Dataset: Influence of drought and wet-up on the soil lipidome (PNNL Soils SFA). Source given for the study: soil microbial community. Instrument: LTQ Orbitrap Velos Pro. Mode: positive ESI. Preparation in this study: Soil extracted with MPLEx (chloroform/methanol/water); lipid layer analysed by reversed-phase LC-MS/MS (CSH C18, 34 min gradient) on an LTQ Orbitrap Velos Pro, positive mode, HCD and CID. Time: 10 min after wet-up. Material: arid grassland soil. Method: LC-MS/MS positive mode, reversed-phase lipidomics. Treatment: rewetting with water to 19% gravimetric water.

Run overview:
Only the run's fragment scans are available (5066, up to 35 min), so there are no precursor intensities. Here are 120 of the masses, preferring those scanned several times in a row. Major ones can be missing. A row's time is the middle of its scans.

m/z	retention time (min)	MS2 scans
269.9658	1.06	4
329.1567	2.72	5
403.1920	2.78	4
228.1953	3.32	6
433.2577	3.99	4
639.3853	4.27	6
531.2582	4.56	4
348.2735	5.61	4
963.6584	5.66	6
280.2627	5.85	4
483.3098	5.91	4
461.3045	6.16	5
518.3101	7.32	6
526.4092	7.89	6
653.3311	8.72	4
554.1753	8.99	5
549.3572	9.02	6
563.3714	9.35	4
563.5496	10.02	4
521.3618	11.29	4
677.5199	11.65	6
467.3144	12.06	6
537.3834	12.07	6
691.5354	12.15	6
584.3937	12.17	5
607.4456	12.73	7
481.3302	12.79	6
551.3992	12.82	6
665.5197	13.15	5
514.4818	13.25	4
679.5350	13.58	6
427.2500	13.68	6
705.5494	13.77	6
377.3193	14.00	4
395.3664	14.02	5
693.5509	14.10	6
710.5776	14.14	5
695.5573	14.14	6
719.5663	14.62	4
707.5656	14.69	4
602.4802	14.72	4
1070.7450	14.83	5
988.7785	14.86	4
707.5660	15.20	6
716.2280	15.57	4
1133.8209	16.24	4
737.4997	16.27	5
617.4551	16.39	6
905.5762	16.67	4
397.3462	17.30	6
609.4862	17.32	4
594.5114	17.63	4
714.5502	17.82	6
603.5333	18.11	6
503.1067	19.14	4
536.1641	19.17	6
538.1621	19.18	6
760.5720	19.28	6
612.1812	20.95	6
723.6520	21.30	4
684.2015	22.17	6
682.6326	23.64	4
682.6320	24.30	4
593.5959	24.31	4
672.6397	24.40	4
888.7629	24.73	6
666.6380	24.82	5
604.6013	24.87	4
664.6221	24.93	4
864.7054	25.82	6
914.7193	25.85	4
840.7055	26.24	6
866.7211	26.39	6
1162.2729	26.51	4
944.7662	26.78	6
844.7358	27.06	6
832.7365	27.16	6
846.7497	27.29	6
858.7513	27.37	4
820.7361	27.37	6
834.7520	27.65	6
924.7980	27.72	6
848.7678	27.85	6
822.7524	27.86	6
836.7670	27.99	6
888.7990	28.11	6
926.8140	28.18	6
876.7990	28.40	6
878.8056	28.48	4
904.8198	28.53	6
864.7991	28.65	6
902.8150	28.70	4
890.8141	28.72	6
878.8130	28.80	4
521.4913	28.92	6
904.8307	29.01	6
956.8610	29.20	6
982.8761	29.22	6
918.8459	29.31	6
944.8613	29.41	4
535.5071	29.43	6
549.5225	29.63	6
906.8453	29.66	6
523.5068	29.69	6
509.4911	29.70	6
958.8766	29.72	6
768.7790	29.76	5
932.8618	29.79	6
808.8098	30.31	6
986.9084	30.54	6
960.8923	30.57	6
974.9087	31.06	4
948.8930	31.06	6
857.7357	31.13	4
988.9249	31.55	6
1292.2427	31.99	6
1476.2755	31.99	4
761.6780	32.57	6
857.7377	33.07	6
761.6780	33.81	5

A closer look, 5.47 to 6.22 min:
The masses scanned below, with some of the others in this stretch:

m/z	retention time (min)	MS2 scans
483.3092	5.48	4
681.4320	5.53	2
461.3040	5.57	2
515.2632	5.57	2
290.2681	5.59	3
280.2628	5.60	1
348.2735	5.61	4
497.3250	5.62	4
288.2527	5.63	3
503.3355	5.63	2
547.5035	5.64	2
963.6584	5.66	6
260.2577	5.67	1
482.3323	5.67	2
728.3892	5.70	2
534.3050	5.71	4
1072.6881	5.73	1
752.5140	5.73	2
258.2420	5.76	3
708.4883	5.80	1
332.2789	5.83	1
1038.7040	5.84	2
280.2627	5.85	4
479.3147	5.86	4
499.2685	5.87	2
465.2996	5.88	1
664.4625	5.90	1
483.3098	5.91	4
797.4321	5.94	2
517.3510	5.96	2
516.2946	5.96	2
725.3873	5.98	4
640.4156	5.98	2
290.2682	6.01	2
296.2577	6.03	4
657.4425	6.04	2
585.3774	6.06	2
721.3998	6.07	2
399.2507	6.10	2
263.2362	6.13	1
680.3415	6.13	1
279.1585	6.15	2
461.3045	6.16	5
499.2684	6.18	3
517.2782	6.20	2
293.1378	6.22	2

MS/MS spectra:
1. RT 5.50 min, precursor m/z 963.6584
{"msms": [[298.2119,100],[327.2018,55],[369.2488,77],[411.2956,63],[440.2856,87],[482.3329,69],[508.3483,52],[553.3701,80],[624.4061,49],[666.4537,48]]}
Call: Tentative composition C48H87N10O10+. This ion alone may not settle the call.
Peaks:
624.4061 C30H54N7O7+
298.2119 C15H28N3O3+

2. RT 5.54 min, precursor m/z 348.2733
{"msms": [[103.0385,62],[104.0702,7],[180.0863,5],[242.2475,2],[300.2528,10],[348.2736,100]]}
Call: Tentative composition C18H38NO5+.
Peaks:
348.2736 C18H38NO5+ precursor
300.2528 C17H34NO3+ (loss of CH4O2)
180.0863 C6H14NO5+
104.0702 C4H10NO2+
103.0385 C4H7O3+

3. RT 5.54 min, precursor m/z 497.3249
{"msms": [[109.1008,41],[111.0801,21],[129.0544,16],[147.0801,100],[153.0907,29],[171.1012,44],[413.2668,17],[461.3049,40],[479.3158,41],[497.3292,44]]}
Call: Tentative composition C31H45O5+.
Peaks:
497.3292 C31H45O5+ precursor
479.3158 C31H43O4+ (loss of H2O)
461.3049 C31H41O3+ (loss of 2 H2O)
413.2668 C26H37O4+ (loss of C5H8O)
171.1012 C9H15O3+
153.0907 C9H13O2+
147.0801 C10H11O+
129.0544 C6H9O3+
111.0801 C7H11O+
109.1008 C8H13+

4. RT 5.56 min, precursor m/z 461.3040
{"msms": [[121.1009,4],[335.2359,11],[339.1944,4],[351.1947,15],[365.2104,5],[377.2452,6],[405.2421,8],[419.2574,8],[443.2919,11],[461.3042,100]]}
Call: Level 4: C31H41O3+.
Peaks:
461.3042 C31H41O3+ precursor
443.2919 C31H39O2+ (loss of H2O)
419.2574 C28H35O3+ (loss of C3H6)
405.2421 C27H33O3+ (loss of C4H8)
377.2452 C26H33O2+ (loss of C5H8O)
365.2104 C24H29O3+ (loss of C7H12)
351.1947 C23H27O3+
339.1944 C22H27O3+
335.2359 C24H31O+
121.1009 C9H13+

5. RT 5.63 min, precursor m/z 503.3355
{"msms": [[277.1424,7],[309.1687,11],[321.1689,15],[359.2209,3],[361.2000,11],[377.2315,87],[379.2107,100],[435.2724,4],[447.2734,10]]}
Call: Likely formula C30H46O6 ([M+H]+, ion C30H47O6+).
Peaks:
447.2734 C26H39O6+ (loss of C4H8)
435.2724 C25H39O6+ (loss of C5H8)
379.2107 C21H31O6+
377.2315 C22H33O5+
361.2000 C21H29O5+
321.1689 C18H25O5+
309.1687 C17H25O5+
277.1424 C16H21O4+

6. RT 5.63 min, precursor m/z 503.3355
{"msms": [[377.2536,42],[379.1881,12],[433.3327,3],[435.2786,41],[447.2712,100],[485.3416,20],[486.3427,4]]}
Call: The ion is C30H47O6+. This scan alone may not settle the call. Much of the strong signal is not assigned to this ion.

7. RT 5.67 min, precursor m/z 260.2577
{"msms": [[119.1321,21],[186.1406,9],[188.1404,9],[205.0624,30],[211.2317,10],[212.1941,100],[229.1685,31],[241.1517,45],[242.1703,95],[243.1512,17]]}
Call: Tentative composition C15H34NO2+. Much of the strong signal is not assigned to this ion.

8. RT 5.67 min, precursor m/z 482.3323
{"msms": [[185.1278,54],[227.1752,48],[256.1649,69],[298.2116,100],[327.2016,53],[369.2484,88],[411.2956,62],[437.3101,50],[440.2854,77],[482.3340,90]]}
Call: Likely formula C24H43N5O5 ([M+H]+, ion C24H44N5O5+). Class: Carboxylic acids and derivatives.
Peaks:
482.3340 C24H44N5O5+ precursor
440.2854 C21H38N5O5+ (loss of C3H6)
437.3101 C23H41N4O4+ (loss of CH3NO)
411.2956 C21H39N4O4+ (loss of C3H5NO)
369.2484 C18H33N4O4+
327.2016 C15H27N4O4+
298.2116 C15H28N3O3+
256.1649 C12H22N3O3+
227.1752 C12H23N2O2+
185.1278 C9H17N2O2+

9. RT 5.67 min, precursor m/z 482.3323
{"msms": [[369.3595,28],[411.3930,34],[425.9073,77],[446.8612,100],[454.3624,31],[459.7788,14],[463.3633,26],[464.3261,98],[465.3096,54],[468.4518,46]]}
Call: The ion is C24H44N5O5+. This scan alone may not settle the call. Much of the strong signal is not assigned to this ion.

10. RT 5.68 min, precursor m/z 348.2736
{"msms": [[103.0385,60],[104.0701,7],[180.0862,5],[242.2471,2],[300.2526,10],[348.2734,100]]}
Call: Tentative composition C18H38NO5+.
Peaks:
348.2734 C18H38NO5+ precursor
300.2526 C17H34NO3+ (loss of CH4O2)
180.0862 C6H14NO5+
104.0701 C4H10NO2+
103.0385 C4H7O3+

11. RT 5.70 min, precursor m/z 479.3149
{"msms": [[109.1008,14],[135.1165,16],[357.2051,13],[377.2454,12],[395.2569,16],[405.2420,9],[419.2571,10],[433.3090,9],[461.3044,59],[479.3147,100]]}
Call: Tentative composition C31H43O4+. This ion alone may not settle the call.
Peaks:
479.3147 C31H43O4+ precursor
461.3044 C31H41O3+ (loss of H2O)
433.3090 C30H41O2+ (loss of CH2O2)
419.2571 C28H35O3+ (loss of C3H8O)
405.2420 C27H33O3+ (loss of C4H10O)
395.2569 C26H35O3+ (loss of C5H8O)
377.2454 C26H33O2+
357.2051 C22H29O4+
135.1165 C10H15+
109.1008 C8H13+

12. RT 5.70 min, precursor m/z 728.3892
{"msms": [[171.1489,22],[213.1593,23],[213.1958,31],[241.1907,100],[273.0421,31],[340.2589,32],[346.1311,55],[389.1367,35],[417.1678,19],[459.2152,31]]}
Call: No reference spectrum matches. No formula scored well. Low-mass fragments fit 171.1489 C9H19N2O+.

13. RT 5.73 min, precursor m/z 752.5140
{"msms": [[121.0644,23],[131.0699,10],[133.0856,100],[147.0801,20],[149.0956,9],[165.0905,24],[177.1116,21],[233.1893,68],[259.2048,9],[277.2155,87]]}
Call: [M+NH4]+ of C38H70O13; a weak lead is CC(C)(C)CC(C)(C)c1ccc(OCCOCCOCCOCCOCCOCCOCCOCCOCCOCCOCCOCCO)cc1 or something close to it.
Structure candidates for C38H70O13 [M+NH4]+, most likely first:
CC(C)(C)CC(C)(C)c1ccc(OCCOCCOCCOCCOCCOCCOCCOCCOCCOCCOCCOCCO)cc1, p=0.42
CCCCCCCCc1ccc(OCCOCCOCCOCCOCCOCCOCCOCCOCCOCCOCCOCCO)cc1, p=0.17
none of these, p=0.41
Peaks:
277.2155 C18H29O2+
259.2048 C18H27O+
233.1893 C16H25O+
177.1116 C8H17O4+
165.0905 C10H13O2+
149.0956 C10H13O+
147.0801 C10H11O+
133.0856 C6H13O3+
131.0699 C6H11O3+
121.0644 C8H9O+

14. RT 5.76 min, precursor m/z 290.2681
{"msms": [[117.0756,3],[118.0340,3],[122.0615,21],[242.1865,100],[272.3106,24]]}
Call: Tentative composition C16H36NO3+. This scan alone may not settle the call. Much of the strong signal is not assigned to this ion.

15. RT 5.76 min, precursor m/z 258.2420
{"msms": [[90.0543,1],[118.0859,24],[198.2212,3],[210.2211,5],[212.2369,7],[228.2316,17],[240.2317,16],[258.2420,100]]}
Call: The ion is C15H32NO2+.
Peaks:
258.2420 C15H32NO2+ precursor
240.2317 C15H30NO+ (loss of H2O)
228.2316 C14H30NO+ (loss of CH2O)
212.2369 C14H30N+ (loss of CH2O2)
210.2211 C14H28N+ (loss of CH4O2)
198.2212 C13H28N+ (loss of C2H4O2)
118.0859 C5H12NO2+

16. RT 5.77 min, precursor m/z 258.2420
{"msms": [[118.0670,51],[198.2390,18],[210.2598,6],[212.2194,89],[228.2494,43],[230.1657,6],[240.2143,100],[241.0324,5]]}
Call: The ion is C15H32NO2+. Much of the strong signal is not assigned to this ion.

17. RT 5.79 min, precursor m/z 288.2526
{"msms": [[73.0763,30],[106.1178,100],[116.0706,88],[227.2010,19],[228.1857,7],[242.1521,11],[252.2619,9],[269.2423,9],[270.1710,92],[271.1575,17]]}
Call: Likely formula C16H33NO3 ([M+H]+, ion C16H34NO3+). Much of the strong signal is not assigned to this ion.

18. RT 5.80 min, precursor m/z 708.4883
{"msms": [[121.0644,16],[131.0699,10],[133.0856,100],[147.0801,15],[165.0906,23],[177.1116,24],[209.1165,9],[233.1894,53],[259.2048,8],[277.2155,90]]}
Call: Likely formula C36H66O12 ([M+NH4]+, ion C36H70NO12+).
Structure candidates for C36H66O12 [M+NH4]+, most likely first:
Octoxynol-11, CC(C)(C)CC(C)(C)c1ccc(OCCOCCOCCOCCOCCOCCOCCOCCOCCOCCOCCO)cc1, p=0.44
CCCCCCCCc1ccc(OCCOCCOCCOCCOCCOCCOCCOCCOCCOCCOCCO)cc1, p=0.20
none of these, p=0.36
Peaks:
277.2155 C18H29O2+
259.2048 C18H27O+
233.1894 C16H25O+
209.1165 C12H17O3+
177.1116 C8H17O4+
165.0906 C10H13O2+
147.0801 C10H11O+
133.0856 C6H13O3+
131.0699 C6H11O3+
121.0644 C8H9O+

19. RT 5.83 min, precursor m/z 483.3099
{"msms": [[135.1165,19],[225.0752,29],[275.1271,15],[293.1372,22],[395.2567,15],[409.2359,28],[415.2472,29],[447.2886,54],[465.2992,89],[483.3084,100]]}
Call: The ion is C30H43O5+.
Peaks:
483.3084 C30H43O5+ precursor
465.2992 C30H41O4+ (loss of H2O)
447.2886 C30H39O3+ (loss of 2 H2O)
415.2472 C25H35O5+ (loss of C5H8)
409.2359 C26H33O4+ (loss of C4H10O)
395.2567 C26H35O3+ (loss of C4H8O2)
293.1372 C16H21O5+
275.1271 C16H19O4+
225.0752 C11H13O5+
135.1165 C10H15+

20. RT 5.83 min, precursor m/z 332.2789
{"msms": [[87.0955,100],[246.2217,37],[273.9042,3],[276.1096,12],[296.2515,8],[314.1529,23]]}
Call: Tentative composition C18H38NO4+. This scan alone may not settle the call. Much of the strong signal is not assigned to this ion.

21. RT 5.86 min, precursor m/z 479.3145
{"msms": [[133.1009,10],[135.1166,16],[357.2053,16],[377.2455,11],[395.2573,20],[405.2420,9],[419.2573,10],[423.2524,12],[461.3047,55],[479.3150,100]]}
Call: Tentative composition C31H43O4+. This ion alone may not settle the call.
Peaks:
479.3150 C31H43O4+ precursor
461.3047 C31H41O3+ (loss of H2O)
423.2524 C27H35O4+ (loss of C4H8)
419.2573 C28H35O3+ (loss of C3H8O)
405.2420 C27H33O3+ (loss of C4H10O)
395.2573 C26H35O3+ (loss of C5H8O)
377.2455 C26H33O2+
357.2053 C22H29O4+
135.1166 C10H15+
133.1009 C10H13+

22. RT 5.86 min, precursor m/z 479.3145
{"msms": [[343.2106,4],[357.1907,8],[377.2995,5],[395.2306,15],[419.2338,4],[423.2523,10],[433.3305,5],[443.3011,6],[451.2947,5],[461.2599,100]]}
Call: Tentative composition C31H43O4+. This ion alone may not settle the call. Much of the strong signal is not assigned to this ion.

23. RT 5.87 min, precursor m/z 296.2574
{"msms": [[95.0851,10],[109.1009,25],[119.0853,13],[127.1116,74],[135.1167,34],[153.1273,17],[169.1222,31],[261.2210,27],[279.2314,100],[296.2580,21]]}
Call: The ion is C18H34NO2+.
Peaks:
296.2580 C18H34NO2+ precursor
279.2314 C18H31O2+ (loss of NH3)
261.2210 C18H29O+ (loss of H2O + NH3)
169.1222 C10H17O2+
153.1273 C10H17O+
135.1167 C10H15+
127.1116 C8H15O+
119.0853 C9H11+
109.1009 C8H13+
95.0851 C7H11+

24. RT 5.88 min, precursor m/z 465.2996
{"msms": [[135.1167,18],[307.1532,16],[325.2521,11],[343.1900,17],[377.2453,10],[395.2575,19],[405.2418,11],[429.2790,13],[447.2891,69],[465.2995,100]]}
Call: The ion is C30H41O4+.
Peaks:
465.2995 C30H41O4+ precursor
447.2891 C30H39O3+ (loss of H2O)
429.2790 C30H37O2+ (loss of 2 H2O)
405.2418 C27H33O3+ (loss of C3H8O)
395.2575 C26H35O3+ (loss of C4H6O)
377.2453 C26H33O2+ (loss of C4H8O2)
343.1900 C21H27O4+
325.2521 C23H33O+
135.1167 C10H15+

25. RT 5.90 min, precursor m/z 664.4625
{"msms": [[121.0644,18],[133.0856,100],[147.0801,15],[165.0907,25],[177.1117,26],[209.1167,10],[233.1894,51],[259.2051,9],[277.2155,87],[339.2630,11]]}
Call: Likely formula C34H62O11 ([M+NH4]+, ion C34H66NO11+). Class: Benzene and substituted derivatives.
Structure candidates for C34H62O11 [M+NH4]+, most likely first:
Oxtoxynol-10, CC(C)(C)CC(C)(C)c1ccc(OCCOCCOCCOCCOCCOCCOCCOCCOCCOCCO)cc1, p=0.47
CCCCCCCCc1ccc(OCCOCCOCCOCCOCCOCCOCCOCCOCCOCCO)cc1, p=0.09
CCCCCC(C)(C)c1ccc(OCCOCCOCCOCCOCCOCCOCCOCCOCCOCCO)cc1, p=0.03
none of these, p=0.41
Peaks:
277.2155 C18H29O2+
259.2051 C18H27O+
233.1894 C16H25O+
209.1167 C12H17O3+
177.1117 C8H17O4+
165.0907 C10H13O2+
147.0801 C10H11O+
133.0856 C6H13O3+
121.0644 C8H9O+

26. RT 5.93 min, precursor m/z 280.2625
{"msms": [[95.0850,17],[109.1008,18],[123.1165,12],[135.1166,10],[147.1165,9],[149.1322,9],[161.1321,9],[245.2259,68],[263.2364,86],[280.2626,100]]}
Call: The ion is C18H34NO+.
Peaks:
280.2626 C18H34NO+ precursor
263.2364 C18H31O+ (loss of NH3)
245.2259 C18H29+ (loss of H2O + NH3)
149.1322 C11H17+
147.1165 C11H15+
135.1166 C10H15+
123.1165 C9H15+
109.1008 C8H13+
95.0850 C7H11+

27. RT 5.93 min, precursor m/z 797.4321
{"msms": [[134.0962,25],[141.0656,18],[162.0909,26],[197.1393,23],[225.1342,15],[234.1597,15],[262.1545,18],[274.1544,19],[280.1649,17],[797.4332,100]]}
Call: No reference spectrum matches. No formula scored well. Low-mass fragments fit 141.0656 C6H9N2O2+, 134.0962 C9H12N+.

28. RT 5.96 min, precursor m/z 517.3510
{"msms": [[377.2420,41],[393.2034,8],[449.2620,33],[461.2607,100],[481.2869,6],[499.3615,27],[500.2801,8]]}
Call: The ion is C31H49O6+. This scan alone may not settle the call. Much of the strong signal is not assigned to this ion.

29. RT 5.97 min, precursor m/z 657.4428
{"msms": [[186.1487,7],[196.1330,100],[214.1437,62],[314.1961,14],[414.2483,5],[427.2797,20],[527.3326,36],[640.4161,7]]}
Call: C33H57N3O9, [M+NH4]+: Enniatin B or an isomer (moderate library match). CC(C)C1OC(=O)C(C(C)C)N(C)C(=O)C(C(C)C)OC(=O)C(C(C)C)N(C)C(=O)C(C(C)C)OC(=O)C(C(C)C)N(C)C1=O. Belongs to Organic acids and derivatives > Peptidomimetics.
Peaks:
640.4161 C33H58N3O9+ (loss of NH3)
527.3326 C27H47N2O8+
427.2797 C22H39N2O6+
214.1437 C11H20NO3+
196.1330 C11H18NO2+

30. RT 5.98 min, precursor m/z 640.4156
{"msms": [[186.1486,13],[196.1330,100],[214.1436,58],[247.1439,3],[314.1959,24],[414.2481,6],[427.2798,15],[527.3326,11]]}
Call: Comes out with scan 29, and together they fit one molecule, C33H57N3O9, as [M+NH4]+ there and [M+H]+ here. Putatively Enniatin B (C33H57N3O9, [M+H]+): CC(C)C1OC(=O)C(C(C)C)N(C)C(=O)C(C(C)C)OC(=O)C(C(C)C)N(C)C(=O)C(C(C)C)OC(=O)C(C(C)C)N(C)C1=O. Belongs to Peptidomimetics.
Peaks:
527.3326 C27H47N2O8+
427.2798 C22H39N2O6+
414.2481 C21H36NO7+
314.1959 C16H28NO5+
214.1436 C11H20NO3+
196.1330 C11H18NO2+
186.1486 C10H20NO2+

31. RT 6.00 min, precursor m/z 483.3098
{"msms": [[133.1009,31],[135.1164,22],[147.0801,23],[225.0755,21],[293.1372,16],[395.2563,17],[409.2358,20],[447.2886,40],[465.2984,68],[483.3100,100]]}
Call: The ion is C30H43O5+.
Peaks:
483.3100 C30H43O5+ precursor
465.2984 C30H41O4+ (loss of H2O)
447.2886 C30H39O3+ (loss of 2 H2O)
409.2358 C26H33O4+ (loss of C4H10O)
395.2563 C26H35O3+ (loss of C4H8O2)
293.1372 C16H21O5+
225.0755 C11H13O5+
147.0801 C10H11O+
135.1164 C10H15+
133.1009 C10H13+

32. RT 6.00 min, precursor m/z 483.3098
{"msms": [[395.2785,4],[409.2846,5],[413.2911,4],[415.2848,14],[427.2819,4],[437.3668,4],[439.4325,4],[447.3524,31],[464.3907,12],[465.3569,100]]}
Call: The ion is C30H43O5+. This scan alone may not settle the call. Much of the strong signal is not assigned to this ion.

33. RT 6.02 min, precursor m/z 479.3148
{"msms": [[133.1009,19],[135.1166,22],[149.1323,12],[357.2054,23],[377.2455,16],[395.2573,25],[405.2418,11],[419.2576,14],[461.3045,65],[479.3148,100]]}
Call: Tentative composition C31H43O4+.
Peaks:
479.3148 C31H43O4+ precursor
461.3045 C31H41O3+ (loss of H2O)
419.2576 C28H35O3+ (loss of C3H8O)
405.2418 C27H33O3+ (loss of C4H10O)
395.2573 C26H35O3+ (loss of C5H8O)
377.2455 C26H33O2+
357.2054 C22H29O4+
149.1323 C11H17+
135.1166 C10H15+
133.1009 C10H13+

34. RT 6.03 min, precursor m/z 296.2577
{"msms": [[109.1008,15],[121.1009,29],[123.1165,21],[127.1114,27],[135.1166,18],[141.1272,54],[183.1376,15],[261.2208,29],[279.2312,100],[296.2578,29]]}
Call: The ion is C18H34NO2+.
Peaks:
296.2578 C18H34NO2+ precursor
279.2312 C18H31O2+ (loss of NH3)
261.2208 C18H29O+ (loss of H2O + NH3)
183.1376 C11H19O2+
141.1272 C9H17O+
135.1166 C10H15+
127.1114 C8H15O+
123.1165 C9H15+
121.1009 C9H13+
109.1008 C8H13+

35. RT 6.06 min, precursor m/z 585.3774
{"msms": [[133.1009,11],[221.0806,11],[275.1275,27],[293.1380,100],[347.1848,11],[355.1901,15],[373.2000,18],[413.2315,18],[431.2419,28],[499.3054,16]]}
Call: The ion is C35H53O7+.
Peaks:
499.3054 C30H43O6+ (loss of C5H10O)
431.2419 C25H35O6+
413.2315 C25H33O5+
373.2000 C22H29O5+
355.1901 C22H27O4+
347.1848 C20H27O5+
293.1380 C16H21O5+
275.1275 C16H19O4+
221.0806 C12H13O4+
133.1009 C10H13+

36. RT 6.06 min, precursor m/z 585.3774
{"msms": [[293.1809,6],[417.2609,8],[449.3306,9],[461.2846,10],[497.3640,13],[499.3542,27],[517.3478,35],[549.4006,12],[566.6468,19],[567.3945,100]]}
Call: The ion is C35H53O7+. This scan alone may not settle the call. Much of the strong signal is not assigned to this ion.

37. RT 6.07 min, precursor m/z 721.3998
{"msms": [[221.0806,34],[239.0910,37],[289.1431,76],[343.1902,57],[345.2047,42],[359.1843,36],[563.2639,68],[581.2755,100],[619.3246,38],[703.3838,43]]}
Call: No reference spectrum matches. No formula scored well.

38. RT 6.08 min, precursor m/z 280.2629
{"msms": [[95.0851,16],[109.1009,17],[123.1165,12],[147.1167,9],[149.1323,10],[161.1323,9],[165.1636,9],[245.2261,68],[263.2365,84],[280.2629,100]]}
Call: The ion is C18H34NO+.
Peaks:
280.2629 C18H34NO+ precursor
263.2365 C18H31O+ (loss of NH3)
245.2261 C18H29+ (loss of H2O + NH3)
165.1636 C12H21+
149.1323 C11H17+
147.1167 C11H15+
123.1165 C9H15+
109.1009 C8H13+
95.0851 C7H11+

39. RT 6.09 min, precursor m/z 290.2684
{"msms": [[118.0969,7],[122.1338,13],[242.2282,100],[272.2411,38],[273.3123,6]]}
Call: Tentative composition C16H36NO3+. This scan alone may not settle the call. Much of the strong signal is not assigned to this ion.

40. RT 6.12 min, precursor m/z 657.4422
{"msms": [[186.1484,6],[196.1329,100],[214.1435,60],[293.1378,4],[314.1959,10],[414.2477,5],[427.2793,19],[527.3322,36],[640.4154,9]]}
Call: Comes out with scan 30, and together they fit one molecule, C33H57N3O9, as [M+H]+ there and [M+NH4]+ here. Formula C33H57N3O9, ion [M+NH4]+. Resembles Enniatin B (CC(C)C1OC(=O)C(C(C)C)N(C)C(=O)C(C(C)C)OC(=O)C(C(C)C)N(C)C(=O)C(C(C)C)OC(=O)C(C(C)C)N(C)C1=O) but not peak for peak; possibly an isomer. Compound class: Peptidomimetics.
Peaks:
640.4154 C33H58N3O9+ (loss of NH3)
527.3322 C27H47N2O8+
427.2793 C22H39N2O6+
214.1435 C11H20NO3+
196.1329 C11H18NO2+

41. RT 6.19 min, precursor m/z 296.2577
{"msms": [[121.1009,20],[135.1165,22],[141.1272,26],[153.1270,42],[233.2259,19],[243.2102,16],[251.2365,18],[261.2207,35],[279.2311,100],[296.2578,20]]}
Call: The ion is C18H34NO2+.
Peaks:
296.2578 C18H34NO2+ precursor
279.2311 C18H31O2+ (loss of NH3)
261.2207 C18H29O+ (loss of H2O + NH3)
251.2365 C17H31O+ (loss of CH3NO)
243.2102 C18H27+ (loss of 2 H2O + NH3)
233.2259 C17H29+ (loss of CH5NO2)
153.1270 C10H17O+
141.1272 C9H17O+
135.1165 C10H15+
121.1009 C9H13+

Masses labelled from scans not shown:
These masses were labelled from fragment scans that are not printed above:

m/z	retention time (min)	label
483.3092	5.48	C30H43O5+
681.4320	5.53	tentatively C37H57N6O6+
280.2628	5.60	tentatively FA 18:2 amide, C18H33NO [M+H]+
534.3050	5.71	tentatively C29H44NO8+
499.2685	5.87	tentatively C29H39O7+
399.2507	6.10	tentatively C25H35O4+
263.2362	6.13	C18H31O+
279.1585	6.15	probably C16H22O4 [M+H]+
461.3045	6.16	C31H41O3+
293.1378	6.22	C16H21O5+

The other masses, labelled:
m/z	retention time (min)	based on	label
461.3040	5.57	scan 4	C31H41O3+
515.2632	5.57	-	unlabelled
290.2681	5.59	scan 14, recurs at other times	tentatively C16H36NO3+ (the spectrum may be mixed) (perhaps background, or a peak's tail)
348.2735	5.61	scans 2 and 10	tentatively C18H38NO5+
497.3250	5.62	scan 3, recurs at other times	tentatively C31H45O5+ (perhaps background, or a peak's tail)
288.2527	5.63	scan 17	probably C16H33NO3 [M+H]+ (the spectrum may be mixed)
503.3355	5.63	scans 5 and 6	probably C30H46O6 [M+H]+
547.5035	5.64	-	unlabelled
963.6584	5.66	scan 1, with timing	probably [2M+H]+ of the molecule that gives 482.3323 (C24H43N5O5)
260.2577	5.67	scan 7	tentatively C15H34NO2+ (the spectrum may be mixed)
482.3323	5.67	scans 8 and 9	probably C24H43N5O5 [M+H]+
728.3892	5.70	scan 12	unlabelled
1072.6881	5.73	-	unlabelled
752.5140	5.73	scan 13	tentatively CC(C)(C)CC(C)(C)c1ccc(OCCOCCOCCOCCOCCOCCOCCOCCOCCOCCOCCOCCO)cc1 or an isomer, C38H70O13 [M+NH4]+, usually a lab contaminant
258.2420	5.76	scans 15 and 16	C15H32NO2+
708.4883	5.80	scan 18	probably C36H66O12 [M+NH4]+
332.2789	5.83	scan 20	tentatively C18H38NO4+ (the spectrum may be mixed)
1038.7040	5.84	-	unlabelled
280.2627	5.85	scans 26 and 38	C18H34NO+
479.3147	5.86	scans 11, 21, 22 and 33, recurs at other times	tentatively C31H43O4+ (perhaps background, or a peak's tail)
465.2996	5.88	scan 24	C30H41O4+
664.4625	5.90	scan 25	probably C34H62O11 [M+NH4]+
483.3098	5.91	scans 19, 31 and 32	C30H43O5+
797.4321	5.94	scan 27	unlabelled
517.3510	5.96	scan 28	probably C31H49O6+ (the spectrum may be mixed)
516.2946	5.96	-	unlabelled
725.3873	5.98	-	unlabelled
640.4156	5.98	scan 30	putatively Enniatin B, C33H57N3O9 [M+H]+
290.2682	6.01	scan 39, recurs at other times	tentatively C16H36NO3+ (the spectrum may be mixed) (perhaps background, or a peak's tail)
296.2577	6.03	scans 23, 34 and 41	C18H34NO2+
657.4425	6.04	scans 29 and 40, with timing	probably [M+NH4]+ of the molecule that gives 640.4156 (putatively Enniatin B)
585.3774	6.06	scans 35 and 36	C35H53O7+
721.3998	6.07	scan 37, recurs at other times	unlabelled (perhaps background, or a peak's tail)
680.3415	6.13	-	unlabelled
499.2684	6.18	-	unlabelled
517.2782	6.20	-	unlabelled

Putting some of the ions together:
- At 5.67 min, 2 masses probably come from one molecule, C24H43N5O5: 482.3323 [M+H]+ and 963.6584 [2M+H]+.
- At 5.98 min, 2 masses probably come from one molecule, putatively Enniatin B (C33H57N3O9): 640.4156 [M+H]+ and 657.4425 [M+NH4]+.